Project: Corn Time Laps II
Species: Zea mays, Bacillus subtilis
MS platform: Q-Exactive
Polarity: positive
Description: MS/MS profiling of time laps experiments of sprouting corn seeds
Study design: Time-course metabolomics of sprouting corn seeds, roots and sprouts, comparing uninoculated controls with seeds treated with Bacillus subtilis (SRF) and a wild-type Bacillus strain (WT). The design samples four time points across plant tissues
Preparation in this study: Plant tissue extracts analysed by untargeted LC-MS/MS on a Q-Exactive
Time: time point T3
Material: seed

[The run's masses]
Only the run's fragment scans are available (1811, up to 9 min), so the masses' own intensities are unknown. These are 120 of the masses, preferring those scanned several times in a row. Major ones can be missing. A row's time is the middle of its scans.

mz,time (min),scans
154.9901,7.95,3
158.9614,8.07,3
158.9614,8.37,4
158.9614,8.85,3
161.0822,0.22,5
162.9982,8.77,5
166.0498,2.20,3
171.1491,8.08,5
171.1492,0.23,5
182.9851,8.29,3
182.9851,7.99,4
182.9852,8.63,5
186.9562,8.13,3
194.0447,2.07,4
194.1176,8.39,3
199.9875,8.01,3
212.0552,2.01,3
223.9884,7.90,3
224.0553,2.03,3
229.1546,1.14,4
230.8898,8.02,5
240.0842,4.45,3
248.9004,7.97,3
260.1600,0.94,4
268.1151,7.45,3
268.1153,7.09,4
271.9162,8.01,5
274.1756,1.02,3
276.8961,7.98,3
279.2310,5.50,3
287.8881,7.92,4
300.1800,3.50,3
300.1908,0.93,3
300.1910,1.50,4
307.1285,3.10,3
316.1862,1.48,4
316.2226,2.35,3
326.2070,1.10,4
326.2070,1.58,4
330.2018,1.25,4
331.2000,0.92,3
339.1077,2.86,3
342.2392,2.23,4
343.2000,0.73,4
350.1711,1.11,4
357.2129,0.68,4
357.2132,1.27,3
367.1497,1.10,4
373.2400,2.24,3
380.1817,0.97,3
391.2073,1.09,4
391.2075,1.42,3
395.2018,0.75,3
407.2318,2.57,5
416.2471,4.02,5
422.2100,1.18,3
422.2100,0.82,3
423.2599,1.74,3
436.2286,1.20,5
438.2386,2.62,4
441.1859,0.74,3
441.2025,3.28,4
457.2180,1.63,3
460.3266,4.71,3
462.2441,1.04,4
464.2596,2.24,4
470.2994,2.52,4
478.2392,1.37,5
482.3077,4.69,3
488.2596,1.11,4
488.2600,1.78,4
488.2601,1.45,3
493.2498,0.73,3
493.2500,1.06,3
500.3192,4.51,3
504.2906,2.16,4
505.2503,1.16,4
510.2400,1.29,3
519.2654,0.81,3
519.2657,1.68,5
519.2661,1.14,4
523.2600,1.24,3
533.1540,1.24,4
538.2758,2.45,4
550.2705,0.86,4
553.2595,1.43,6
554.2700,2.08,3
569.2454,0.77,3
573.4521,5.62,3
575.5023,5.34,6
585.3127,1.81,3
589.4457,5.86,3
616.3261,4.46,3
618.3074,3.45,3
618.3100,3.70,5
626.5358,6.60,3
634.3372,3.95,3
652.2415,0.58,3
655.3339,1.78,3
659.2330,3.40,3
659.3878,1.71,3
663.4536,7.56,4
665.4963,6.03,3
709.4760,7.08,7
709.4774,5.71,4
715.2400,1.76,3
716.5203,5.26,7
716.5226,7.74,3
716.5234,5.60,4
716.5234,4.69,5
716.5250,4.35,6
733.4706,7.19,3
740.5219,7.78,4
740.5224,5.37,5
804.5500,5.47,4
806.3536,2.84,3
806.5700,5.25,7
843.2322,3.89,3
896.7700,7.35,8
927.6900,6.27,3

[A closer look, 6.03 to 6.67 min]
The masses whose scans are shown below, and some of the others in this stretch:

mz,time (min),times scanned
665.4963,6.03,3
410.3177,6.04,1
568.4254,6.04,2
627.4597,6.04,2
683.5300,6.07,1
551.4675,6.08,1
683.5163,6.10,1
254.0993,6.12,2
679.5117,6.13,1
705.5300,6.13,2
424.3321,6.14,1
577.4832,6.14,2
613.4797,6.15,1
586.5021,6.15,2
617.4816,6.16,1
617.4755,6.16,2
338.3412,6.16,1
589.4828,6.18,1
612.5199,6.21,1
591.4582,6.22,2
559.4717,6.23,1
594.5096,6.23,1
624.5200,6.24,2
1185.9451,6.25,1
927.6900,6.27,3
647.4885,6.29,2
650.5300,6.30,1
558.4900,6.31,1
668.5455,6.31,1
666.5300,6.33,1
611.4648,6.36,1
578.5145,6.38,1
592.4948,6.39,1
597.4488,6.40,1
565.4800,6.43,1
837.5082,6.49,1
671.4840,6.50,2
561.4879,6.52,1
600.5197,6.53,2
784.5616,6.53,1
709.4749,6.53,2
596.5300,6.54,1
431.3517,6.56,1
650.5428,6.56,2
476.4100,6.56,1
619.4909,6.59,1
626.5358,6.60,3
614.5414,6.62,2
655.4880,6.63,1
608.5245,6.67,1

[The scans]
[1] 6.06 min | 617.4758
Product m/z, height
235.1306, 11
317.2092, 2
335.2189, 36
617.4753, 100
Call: Ion C36H66NaO6+, likely [M+Na]+ of C36H66O6; structure open. Likely class: Fatty Acyls.
Assigned peaks: 235.1306: C12H20NaO3+; 317.2092: C18H30NaO3+; 335.2189: C18H32NaO4+; 617.4753: precursor

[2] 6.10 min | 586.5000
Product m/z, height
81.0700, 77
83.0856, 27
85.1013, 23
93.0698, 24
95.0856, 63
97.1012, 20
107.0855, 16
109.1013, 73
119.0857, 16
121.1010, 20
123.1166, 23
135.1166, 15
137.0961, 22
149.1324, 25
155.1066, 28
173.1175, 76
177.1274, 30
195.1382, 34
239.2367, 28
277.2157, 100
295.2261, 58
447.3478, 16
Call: Ion C34H68NO6+, likely [M+NH4]+ of C34H64O6; structure open. A better scan would help confirm this.
Assigned peaks: 81.0700: C6H9+; 83.0856: C6H11+; 85.1013: C6H13+; 93.0698: C7H9+; 95.0856: C7H11+; 97.1012: C7H13+; 107.0855: C8H11+; 109.1013: C8H13+; 119.0857: C9H11+; 121.1010: C9H13+; 123.1166: C9H15+; 135.1166: C10H15+; 137.0961: C9H13O+; 149.1324: C11H17+; 155.1066: C9H15O2+; 173.1175: C9H17O3+; 177.1274: C12H17O+; 195.1382: C12H19O2+; 239.2367: C16H31O+; 277.2157: C18H29O2+; 295.2261: C18H31O3+

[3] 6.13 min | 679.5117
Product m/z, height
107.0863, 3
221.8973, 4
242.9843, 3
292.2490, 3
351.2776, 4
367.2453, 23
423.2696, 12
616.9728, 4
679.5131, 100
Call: Best ion formula, uncertain: C38H72NaO8+.
Assigned peaks: 107.0863: C8H11+; 367.2453: C19H36NaO5+; 423.2696: C22H40NaO6+; 679.5131: precursor

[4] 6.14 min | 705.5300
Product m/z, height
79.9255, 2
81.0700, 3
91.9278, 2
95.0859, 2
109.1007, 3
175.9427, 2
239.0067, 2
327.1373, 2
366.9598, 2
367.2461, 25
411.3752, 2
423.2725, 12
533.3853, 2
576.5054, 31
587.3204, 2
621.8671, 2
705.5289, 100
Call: By mass alone: 109.1007 C8H13+, 95.0859 C7H11+, 81.0700 C6H9+.

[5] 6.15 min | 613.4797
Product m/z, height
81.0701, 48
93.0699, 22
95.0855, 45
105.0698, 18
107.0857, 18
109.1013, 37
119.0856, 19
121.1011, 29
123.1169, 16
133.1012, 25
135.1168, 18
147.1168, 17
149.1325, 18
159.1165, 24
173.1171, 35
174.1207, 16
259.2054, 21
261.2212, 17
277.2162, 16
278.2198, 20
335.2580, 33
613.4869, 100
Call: Level 3: C39H64O5 | [M+H]+ | DG 18:3_18:3 or isomer. Class: diacylglycerol.
Assigned peaks: 81.0701: C6H9+; 93.0699: C7H9+; 95.0855: C7H11+; 105.0698: C8H9+; 107.0857: C8H11+; 109.1013: C8H13+; 119.0856: C9H11+; 121.1011: C9H13+; 123.1169: C9H15+; 133.1012: C10H13+; 135.1168: C10H15+; 147.1168: C11H15+; 149.1325: C11H17+; 159.1165: C12H15+; 259.2054: C18H27O+; 261.2212: C18H29O+; 613.4869: precursor

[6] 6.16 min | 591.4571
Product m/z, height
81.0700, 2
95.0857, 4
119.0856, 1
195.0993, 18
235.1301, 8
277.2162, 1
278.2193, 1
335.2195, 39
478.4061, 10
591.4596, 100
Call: Elutes with scan 2, and together they fit one molecule, C34H64O6, as [M+NH4]+ there and [M+Na]+ here. So this ion is probably C34H64NaO6+.
Assigned peaks: 81.0700: C6H9+; 95.0857: C7H11+; 195.0993: C9H16NaO3+; 235.1301: C12H20NaO3+; 335.2195: C18H32NaO4+; 591.4596: precursor

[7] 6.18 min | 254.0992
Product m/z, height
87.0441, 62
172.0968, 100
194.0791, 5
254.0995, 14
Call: Tentatively 2-[acetyl(2-acetyloxyethyl)amino]ethyl acetate, CC(=O)OCCN(CCOC(C)=O)C(C)=O (C10H17NO5, [M+Na]+).
Assigned peaks: 87.0441: C4H7O2+ loss of C6H10NNaO3; 172.0968: C8H14NO3+ loss of C2H3NaO2; 194.0791: C8H13NNaO3+ loss of C2H4O2; 254.0995: precursor
Possible structures for C10H17NO5 [M+Na]+ (probability): 0.65 2-[acetyl(2-acetyloxyethyl)amino]ethyl acetate, CC(=O)OCCN(CCOC(C)=O)C(C)=O; 0.35 other

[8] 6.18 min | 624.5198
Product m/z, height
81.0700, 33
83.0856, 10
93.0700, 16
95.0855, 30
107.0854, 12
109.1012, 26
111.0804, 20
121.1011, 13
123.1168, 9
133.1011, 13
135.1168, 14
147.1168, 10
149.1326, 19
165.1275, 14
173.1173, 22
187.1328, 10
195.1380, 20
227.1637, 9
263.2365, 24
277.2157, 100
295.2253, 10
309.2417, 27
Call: Ion C37H70NO6+, likely [M+NH4]+ of C37H66O6; structure open.
Assigned peaks: 81.0700: C6H9+; 83.0856: C6H11+; 93.0700: C7H9+; 95.0855: C7H11+; 107.0854: C8H11+; 109.1012: C8H13+; 111.0804: C7H11O+; 121.1011: C9H13+; 123.1168: C9H15+; 133.1011: C10H13+; 135.1168: C10H15+; 147.1168: C11H15+; 149.1326: C11H17+; 165.1275: C11H17O+; 173.1173: C9H17O3+; 187.1328: C10H19O3+; 195.1380: C12H19O2+; 227.1637: C13H23O3+; 263.2365: C18H31O+; 277.2157: C18H29O2+; 295.2253: C18H31O3+; 309.2417: C19H33O3+

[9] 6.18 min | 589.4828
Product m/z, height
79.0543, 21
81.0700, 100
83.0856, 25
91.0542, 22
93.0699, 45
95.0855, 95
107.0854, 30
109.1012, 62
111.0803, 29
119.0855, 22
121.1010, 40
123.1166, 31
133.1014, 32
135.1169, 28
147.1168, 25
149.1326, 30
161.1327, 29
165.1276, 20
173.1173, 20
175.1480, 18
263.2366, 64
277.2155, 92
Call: Elutes with scan 8, and the two masses fit one molecule, C37H66O6, as [M+NH4]+ there and [M+H-H2O]+ here. Without that clue: Tentative formulas, best first: C37H65O5+, score 0.85. If C37H65O5+: assigned ions: 277.2155 C18H29O2+, 263.2366 C18H31O+, 175.1480 C13H19+, 173.1173 C9H17O3+, 165.1276 C11H17O+, 161.1327 C12H17+, 149.1326 C11H17+, 147.1168 C11H15+, 135.1169 C10H15+, 133.1014 C10H13+, 123.1166 C9H15+, 121.1010 C9H13+, 119.0855 C9H11+, 111.0803 C7H11O+, 109.1012 C8H13+, 107.0854 C8H11+, 95.0855 C7H11+, 93.0699 C7H9+, 91.0542 C7H7+, 83.0856 C6H11+, 81.0700 C6H9+, 79.0543 C6H7+.

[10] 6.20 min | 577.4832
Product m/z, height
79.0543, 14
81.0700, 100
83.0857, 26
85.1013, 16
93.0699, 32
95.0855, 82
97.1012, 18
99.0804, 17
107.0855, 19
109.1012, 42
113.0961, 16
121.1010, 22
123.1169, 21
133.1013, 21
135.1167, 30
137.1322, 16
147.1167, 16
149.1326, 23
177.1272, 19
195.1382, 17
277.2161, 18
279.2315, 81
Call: Best ion formula, uncertain: C36H65O5+.
Assigned peaks: 79.0543: C6H7+; 81.0700: C6H9+; 83.0857: C6H11+; 85.1013: C6H13+; 93.0699: C7H9+; 95.0855: C7H11+; 97.1012: C7H13+; 99.0804: C6H11O+; 107.0855: C8H11+; 109.1012: C8H13+; 113.0961: C7H13O+; 121.1010: C9H13+; 123.1169: C9H15+; 133.1013: C10H13+; 135.1167: C10H15+; 137.1322: C10H17+; 147.1167: C11H15+; 149.1326: C11H17+; 177.1272: C12H17O+; 195.1382: C12H19O2+; 277.2161: C18H29O2+; 279.2315: C18H31O2+

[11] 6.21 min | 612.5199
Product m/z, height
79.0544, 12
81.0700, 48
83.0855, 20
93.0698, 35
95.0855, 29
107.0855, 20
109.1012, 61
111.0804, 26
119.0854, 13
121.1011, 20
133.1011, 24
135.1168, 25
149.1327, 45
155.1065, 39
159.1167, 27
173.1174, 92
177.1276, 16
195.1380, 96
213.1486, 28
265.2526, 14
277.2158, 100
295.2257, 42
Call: Elutes with scan 1, and the two masses fit one molecule, C36H66O6, as [M+Na]+ there and [M+NH4]+ here. The ion is then C36H70NO6+.
Assigned peaks: 79.0544: C6H7+; 81.0700: C6H9+; 83.0855: C6H11+; 93.0698: C7H9+; 95.0855: C7H11+; 107.0855: C8H11+; 109.1012: C8H13+; 111.0804: C7H11O+; 119.0854: C9H11+; 121.1011: C9H13+; 133.1011: C10H13+; 135.1168: C10H15+; 149.1327: C11H17+; 155.1065: C9H15O2+; 159.1167: C12H15+; 173.1174: C9H17O3+; 177.1276: C12H17O+; 195.1380: C12H19O2+; 213.1486: C12H21O3+; 265.2526: C18H33O+; 277.2158: C18H29O2+; 295.2257: C18H31O3+

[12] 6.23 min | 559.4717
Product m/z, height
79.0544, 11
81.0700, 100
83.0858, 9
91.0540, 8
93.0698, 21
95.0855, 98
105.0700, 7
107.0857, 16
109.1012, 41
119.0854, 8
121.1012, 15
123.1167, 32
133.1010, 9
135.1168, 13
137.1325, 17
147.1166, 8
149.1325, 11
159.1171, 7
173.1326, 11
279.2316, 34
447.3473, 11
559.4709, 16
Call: Best ion formula, uncertain: C36H63O4+.
Assigned peaks: 79.0544: C6H7+; 81.0700: C6H9+; 83.0858: C6H11+; 91.0540: C7H7+; 93.0698: C7H9+; 95.0855: C7H11+; 105.0700: C8H9+; 107.0857: C8H11+; 109.1012: C8H13+; 119.0854: C9H11+; 121.1012: C9H13+; 123.1167: C9H15+; 133.1010: C10H13+; 135.1168: C10H15+; 137.1325: C10H17+; 147.1166: C11H15+; 149.1325: C11H17+; 159.1171: C12H15+; 173.1326: C13H17+; 279.2316: C18H31O2+; 447.3473: C28H47O4+ loss of C8H16; 559.4709: precursor

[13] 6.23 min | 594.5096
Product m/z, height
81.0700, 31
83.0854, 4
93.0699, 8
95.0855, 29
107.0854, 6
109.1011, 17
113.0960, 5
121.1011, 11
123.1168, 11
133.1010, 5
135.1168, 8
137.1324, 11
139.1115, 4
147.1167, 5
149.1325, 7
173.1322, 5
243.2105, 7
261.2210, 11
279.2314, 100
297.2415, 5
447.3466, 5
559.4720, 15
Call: Best ion formula, uncertain: C36H68NO5+.
Assigned peaks: 81.0700: C6H9+; 83.0854: C6H11+; 93.0699: C7H9+; 95.0855: C7H11+; 107.0854: C8H11+; 109.1011: C8H13+; 113.0960: C7H13O+; 121.1011: C9H13+; 123.1168: C9H15+; 133.1010: C10H13+; 135.1168: C10H15+; 137.1324: C10H17+; 139.1115: C9H15O+; 147.1167: C11H15+; 149.1325: C11H17+; 173.1322: C13H17+; 243.2105: C18H27+; 261.2210: C18H29O+; 279.2314: C18H31O2+; 297.2415: C18H33O3+; 559.4720: C36H63O4+ loss of H2O + NH3

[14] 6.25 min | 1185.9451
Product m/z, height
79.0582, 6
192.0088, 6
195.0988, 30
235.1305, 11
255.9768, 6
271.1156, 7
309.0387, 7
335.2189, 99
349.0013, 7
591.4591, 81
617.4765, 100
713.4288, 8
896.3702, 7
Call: Best ion formula, uncertain: C72H129O12+. Another ion of the same compound would help confirm this. Some main peaks are unassigned, so the spectrum may be mixed.

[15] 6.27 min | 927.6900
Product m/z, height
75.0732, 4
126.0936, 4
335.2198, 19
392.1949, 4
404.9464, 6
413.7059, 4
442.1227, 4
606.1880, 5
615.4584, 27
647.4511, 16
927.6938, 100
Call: Best ion formula, uncertain: C54H96NaO10+.

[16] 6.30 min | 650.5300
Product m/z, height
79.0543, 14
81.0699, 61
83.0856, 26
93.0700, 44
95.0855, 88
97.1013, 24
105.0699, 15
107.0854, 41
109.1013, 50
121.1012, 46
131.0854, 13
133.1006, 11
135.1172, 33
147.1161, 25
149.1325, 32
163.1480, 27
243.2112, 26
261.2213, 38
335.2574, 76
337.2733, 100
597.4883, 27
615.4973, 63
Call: By mass alone: 163.1480 C12H19+, 149.1325 C11H17+, 147.1161 C11H15+, 135.1172 C10H15+, 133.1006 C10H13+, 131.0854 C10H11+, 121.1012 C9H13+, 109.1013 C8H13+, 107.0854 C8H11+, 105.0699 C8H9+, 97.1013 C7H13+, 95.0855 C7H11+, 93.0700 C7H9+, 83.0856 C6H11+, 81.0699 C6H9+, 79.0543 C6H7+. Tentative formulas, best first: C34H72N3O8+, score 0.32.

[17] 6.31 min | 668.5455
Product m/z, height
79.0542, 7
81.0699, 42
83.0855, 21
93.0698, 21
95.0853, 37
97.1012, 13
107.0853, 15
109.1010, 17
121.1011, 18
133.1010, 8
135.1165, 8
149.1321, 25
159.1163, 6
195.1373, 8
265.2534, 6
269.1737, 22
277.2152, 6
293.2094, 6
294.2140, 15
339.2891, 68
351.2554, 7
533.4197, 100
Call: Best ion formula, uncertain: C39H74NO7+.
Assigned peaks: 79.0542: C6H7+; 81.0699: C6H9+; 83.0855: C6H11+; 93.0698: C7H9+; 95.0853: C7H11+; 97.1012: C7H13+; 107.0853: C8H11+; 109.1010: C8H13+; 121.1011: C9H13+; 133.1010: C10H13+; 135.1165: C10H15+; 149.1321: C11H17+; 159.1163: C12H15+; 195.1373: C12H19O2+; 265.2534: C18H33O+; 269.1737: C15H25O4+; 277.2152: C18H29O2+; 293.2094: C18H29O3+; 339.2891: C21H39O3+

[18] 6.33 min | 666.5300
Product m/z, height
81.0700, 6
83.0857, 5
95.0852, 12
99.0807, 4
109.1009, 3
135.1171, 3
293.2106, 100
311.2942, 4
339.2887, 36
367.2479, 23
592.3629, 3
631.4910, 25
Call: Ion C39H72NO7+, likely [M+NH4]+ of C39H68O7; structure open.
Assigned peaks: 81.0700: C6H9+; 83.0857: C6H11+; 95.0852: C7H11+; 293.2106: C18H29O3+; 339.2887: C21H39O3+; 367.2479: C21H35O5+; 631.4910: C39H67O6+ loss of H2O + NH3

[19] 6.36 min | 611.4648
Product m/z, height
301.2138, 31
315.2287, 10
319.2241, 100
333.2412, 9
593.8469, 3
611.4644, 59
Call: Ion C37H64NaO5+, likely [M+Na]+ of C37H64O5; structure open.
Assigned peaks: 301.2138: C18H30NaO2+; 315.2287: C19H32NaO2+; 319.2241: C18H32NaO3+; 611.4644: precursor

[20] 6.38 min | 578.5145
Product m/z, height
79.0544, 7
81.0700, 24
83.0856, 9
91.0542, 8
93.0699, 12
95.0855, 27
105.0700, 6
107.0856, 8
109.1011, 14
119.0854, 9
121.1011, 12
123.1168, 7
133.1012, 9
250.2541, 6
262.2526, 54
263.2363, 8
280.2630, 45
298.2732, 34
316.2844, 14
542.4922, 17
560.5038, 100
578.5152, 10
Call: Ion C36H68NO4+, likely [M+H]+ of C36H67NO4; structure open.
Assigned peaks: 79.0544: C6H7+; 81.0700: C6H9+; 83.0856: C6H11+; 91.0542: C7H7+; 93.0699: C7H9+; 95.0855: C7H11+; 105.0700: C8H9+; 107.0856: C8H11+; 109.1011: C8H13+; 119.0854: C9H11+; 121.1011: C9H13+; 123.1168: C9H15+; 133.1012: C10H13+; 250.2541: C17H32N+; 262.2526: C18H32N+; 263.2363: C18H31O+; 280.2630: C18H34NO+; 298.2732: C18H36NO2+; 316.2844: C18H38NO3+; 542.4922: C36H64NO2+ loss of 2 H2O; 560.5038: C36H66NO3+ loss of H2O; 578.5152: precursor

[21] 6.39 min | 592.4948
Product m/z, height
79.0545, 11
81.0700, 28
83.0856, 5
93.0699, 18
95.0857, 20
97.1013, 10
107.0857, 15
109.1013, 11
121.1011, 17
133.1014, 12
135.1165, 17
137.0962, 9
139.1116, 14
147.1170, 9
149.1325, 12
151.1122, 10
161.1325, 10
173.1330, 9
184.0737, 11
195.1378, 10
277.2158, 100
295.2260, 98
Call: Ion C36H66NO5+, likely [M+NH4]+ of C36H62O5; structure open.
Assigned peaks: 79.0545: C6H7+; 81.0700: C6H9+; 83.0856: C6H11+; 93.0699: C7H9+; 95.0857: C7H11+; 97.1013: C7H13+; 107.0857: C8H11+; 109.1013: C8H13+; 121.1011: C9H13+; 133.1014: C10H13+; 135.1165: C10H15+; 137.0962: C9H13O+; 139.1116: C9H15O+; 147.1170: C11H15+; 149.1325: C11H17+; 151.1122: C10H15O+; 161.1325: C12H17+; 173.1330: C13H17+; 195.1378: C12H19O2+; 277.2158: C18H29O2+; 295.2260: C18H31O3+

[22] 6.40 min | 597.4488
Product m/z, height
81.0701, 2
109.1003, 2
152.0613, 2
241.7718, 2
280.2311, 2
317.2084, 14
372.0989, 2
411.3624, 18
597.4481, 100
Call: Appears at about the same time as scan 21, and the two masses fit one molecule, C36H62O5, as [M+NH4]+ there and [M+Na]+ here. The ion is then C36H62NaO5+.
Assigned peaks: 81.0701: C6H9+; 109.1003: C8H13+; 317.2084: C18H30NaO3+; 411.3624: C29H47O+ loss of C7H15NaO4; 597.4481: precursor

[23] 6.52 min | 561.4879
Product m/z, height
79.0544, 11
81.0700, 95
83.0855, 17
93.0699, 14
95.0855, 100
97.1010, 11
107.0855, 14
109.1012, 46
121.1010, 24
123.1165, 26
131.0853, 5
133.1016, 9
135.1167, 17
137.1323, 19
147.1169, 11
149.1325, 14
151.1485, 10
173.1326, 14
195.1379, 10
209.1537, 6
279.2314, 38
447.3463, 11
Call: The ion is C36H65O4+. Likely class: Fatty Acyls.
Assigned peaks: 79.0544: C6H7+; 81.0700: C6H9+; 83.0855: C6H11+; 93.0699: C7H9+; 95.0855: C7H11+; 97.1010: C7H13+; 107.0855: C8H11+; 109.1012: C8H13+; 121.1010: C9H13+; 123.1165: C9H15+; 131.0853: C10H11+; 133.1016: C10H13+; 135.1167: C10H15+; 137.1323: C10H17+; 147.1169: C11H15+; 149.1325: C11H17+; 151.1485: C11H19+; 173.1326: C13H17+; 195.1379: C12H19O2+; 209.1537: C13H21O2+; 279.2314: C18H31O2+; 447.3463: C28H47O4+ loss of C8H18

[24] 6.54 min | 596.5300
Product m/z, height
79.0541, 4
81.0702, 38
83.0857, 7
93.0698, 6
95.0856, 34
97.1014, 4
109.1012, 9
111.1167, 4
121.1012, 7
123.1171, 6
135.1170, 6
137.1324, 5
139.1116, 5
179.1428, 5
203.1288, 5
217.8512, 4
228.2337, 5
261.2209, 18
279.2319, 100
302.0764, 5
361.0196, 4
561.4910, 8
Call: By mass alone: 137.1324 C10H17+, 135.1170 C10H15+, 123.1171 C9H15+, 121.1012 C9H13+, 109.1012 C8H13+, 95.0856 C7H11+, 93.0698 C7H9+, 83.0857 C6H11+, 81.0702 C6H9+.

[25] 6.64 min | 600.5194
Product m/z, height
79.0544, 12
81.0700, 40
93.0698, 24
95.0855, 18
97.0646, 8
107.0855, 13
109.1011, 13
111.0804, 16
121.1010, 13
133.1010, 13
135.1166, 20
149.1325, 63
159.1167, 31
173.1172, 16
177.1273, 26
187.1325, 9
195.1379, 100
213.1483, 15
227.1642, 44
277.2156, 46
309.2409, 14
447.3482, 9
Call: Best ion formula, uncertain: C35H70NO6+.
Assigned peaks: 79.0544: C6H7+; 81.0700: C6H9+; 93.0698: C7H9+; 95.0855: C7H11+; 97.0646: C6H9O+; 107.0855: C8H11+; 109.1011: C8H13+; 111.0804: C7H11O+; 121.1010: C9H13+; 133.1010: C10H13+; 135.1166: C10H15+; 149.1325: C11H17+; 159.1167: C12H15+; 173.1172: C9H17O3+; 177.1273: C12H17O+; 187.1325: C10H19O3+; 195.1379: C12H19O2+; 213.1483: C12H21O3+; 227.1642: C13H23O3+; 277.2156: C18H29O2+; 309.2409: C19H33O3+

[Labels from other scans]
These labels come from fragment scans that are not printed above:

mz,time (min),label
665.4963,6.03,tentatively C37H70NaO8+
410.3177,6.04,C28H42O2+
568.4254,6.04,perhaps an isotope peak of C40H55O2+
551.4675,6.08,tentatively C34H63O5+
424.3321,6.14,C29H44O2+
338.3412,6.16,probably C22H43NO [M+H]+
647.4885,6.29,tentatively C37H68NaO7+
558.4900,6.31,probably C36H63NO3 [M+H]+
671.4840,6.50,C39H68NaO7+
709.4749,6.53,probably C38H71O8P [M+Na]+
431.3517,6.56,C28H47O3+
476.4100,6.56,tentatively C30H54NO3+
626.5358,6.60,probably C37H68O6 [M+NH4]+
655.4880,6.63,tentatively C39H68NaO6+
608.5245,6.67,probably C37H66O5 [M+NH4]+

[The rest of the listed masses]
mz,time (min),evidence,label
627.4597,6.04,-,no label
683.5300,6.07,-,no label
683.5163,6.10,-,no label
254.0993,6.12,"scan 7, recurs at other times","tentatively 2-[acetyl(2-acetyloxyethyl)amino]ethyl acetate, C10H17NO5 [M+Na]+, usually a lab contaminant (perhaps background, or a peak's tail)"
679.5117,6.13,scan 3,tentatively C38H72NaO8+
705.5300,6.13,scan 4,no label
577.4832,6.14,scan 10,tentatively C36H65O5+
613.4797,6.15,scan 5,"tentatively DG 18:3_18:3 or an isomer, C39H64O5 [M+H]+"
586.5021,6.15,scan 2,probably C34H64O6 [M+NH4]+
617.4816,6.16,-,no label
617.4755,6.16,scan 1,probably C36H66O6 [M+Na]+
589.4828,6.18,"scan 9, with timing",probably [M+H-H2O]+ of the molecule that gives 624.5200 (C37H66O6)
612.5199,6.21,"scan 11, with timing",probably [M+NH4]+ of the molecule that gives 617.4755 (C36H66O6)
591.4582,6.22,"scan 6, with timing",probably [M+Na]+ of the molecule that gives 586.5021 (C34H64O6)
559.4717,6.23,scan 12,tentatively C36H63O4+
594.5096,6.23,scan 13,tentatively C36H68NO5+
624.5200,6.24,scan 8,probably C37H66O6 [M+NH4]+
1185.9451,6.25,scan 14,tentatively C72H129O12+ (the spectrum may be mixed)
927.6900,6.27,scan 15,tentatively C54H96NaO10+
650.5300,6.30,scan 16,no label
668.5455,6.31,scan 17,tentatively C39H74NO7+
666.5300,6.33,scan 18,probably C39H68O7 [M+NH4]+
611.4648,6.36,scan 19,probably C37H64O5 [M+Na]+
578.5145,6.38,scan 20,probably C36H67NO4 [M+H]+
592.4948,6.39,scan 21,probably C36H62O5 [M+NH4]+
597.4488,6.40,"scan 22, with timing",probably [M+Na]+ of the molecule that gives 592.4948 (C36H62O5)
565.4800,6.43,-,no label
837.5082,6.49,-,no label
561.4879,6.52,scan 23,C36H65O4+
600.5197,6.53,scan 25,tentatively C35H70NO6+
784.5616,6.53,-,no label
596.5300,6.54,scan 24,no label
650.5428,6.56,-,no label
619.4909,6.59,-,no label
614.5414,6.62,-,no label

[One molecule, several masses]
- At 6.15 min, 2 masses probably come from one molecule, C34H64O6: 586.5021 [M+NH4]+ and 591.4582 [M+Na]+.
- At 6.16 min, 2 masses probably come from one molecule, C36H66O6: 617.4755 [M+Na]+ and 612.5199 [M+NH4]+.
- At 6.24 min, 2 masses probably come from one molecule, C37H66O6: 624.5200 [M+NH4]+ and 589.4828 [M+H-H2O]+.
- At 6.39 min, 2 masses probably come from one molecule, C36H62O5: 592.4948 [M+NH4]+ and 597.4488 [M+Na]+.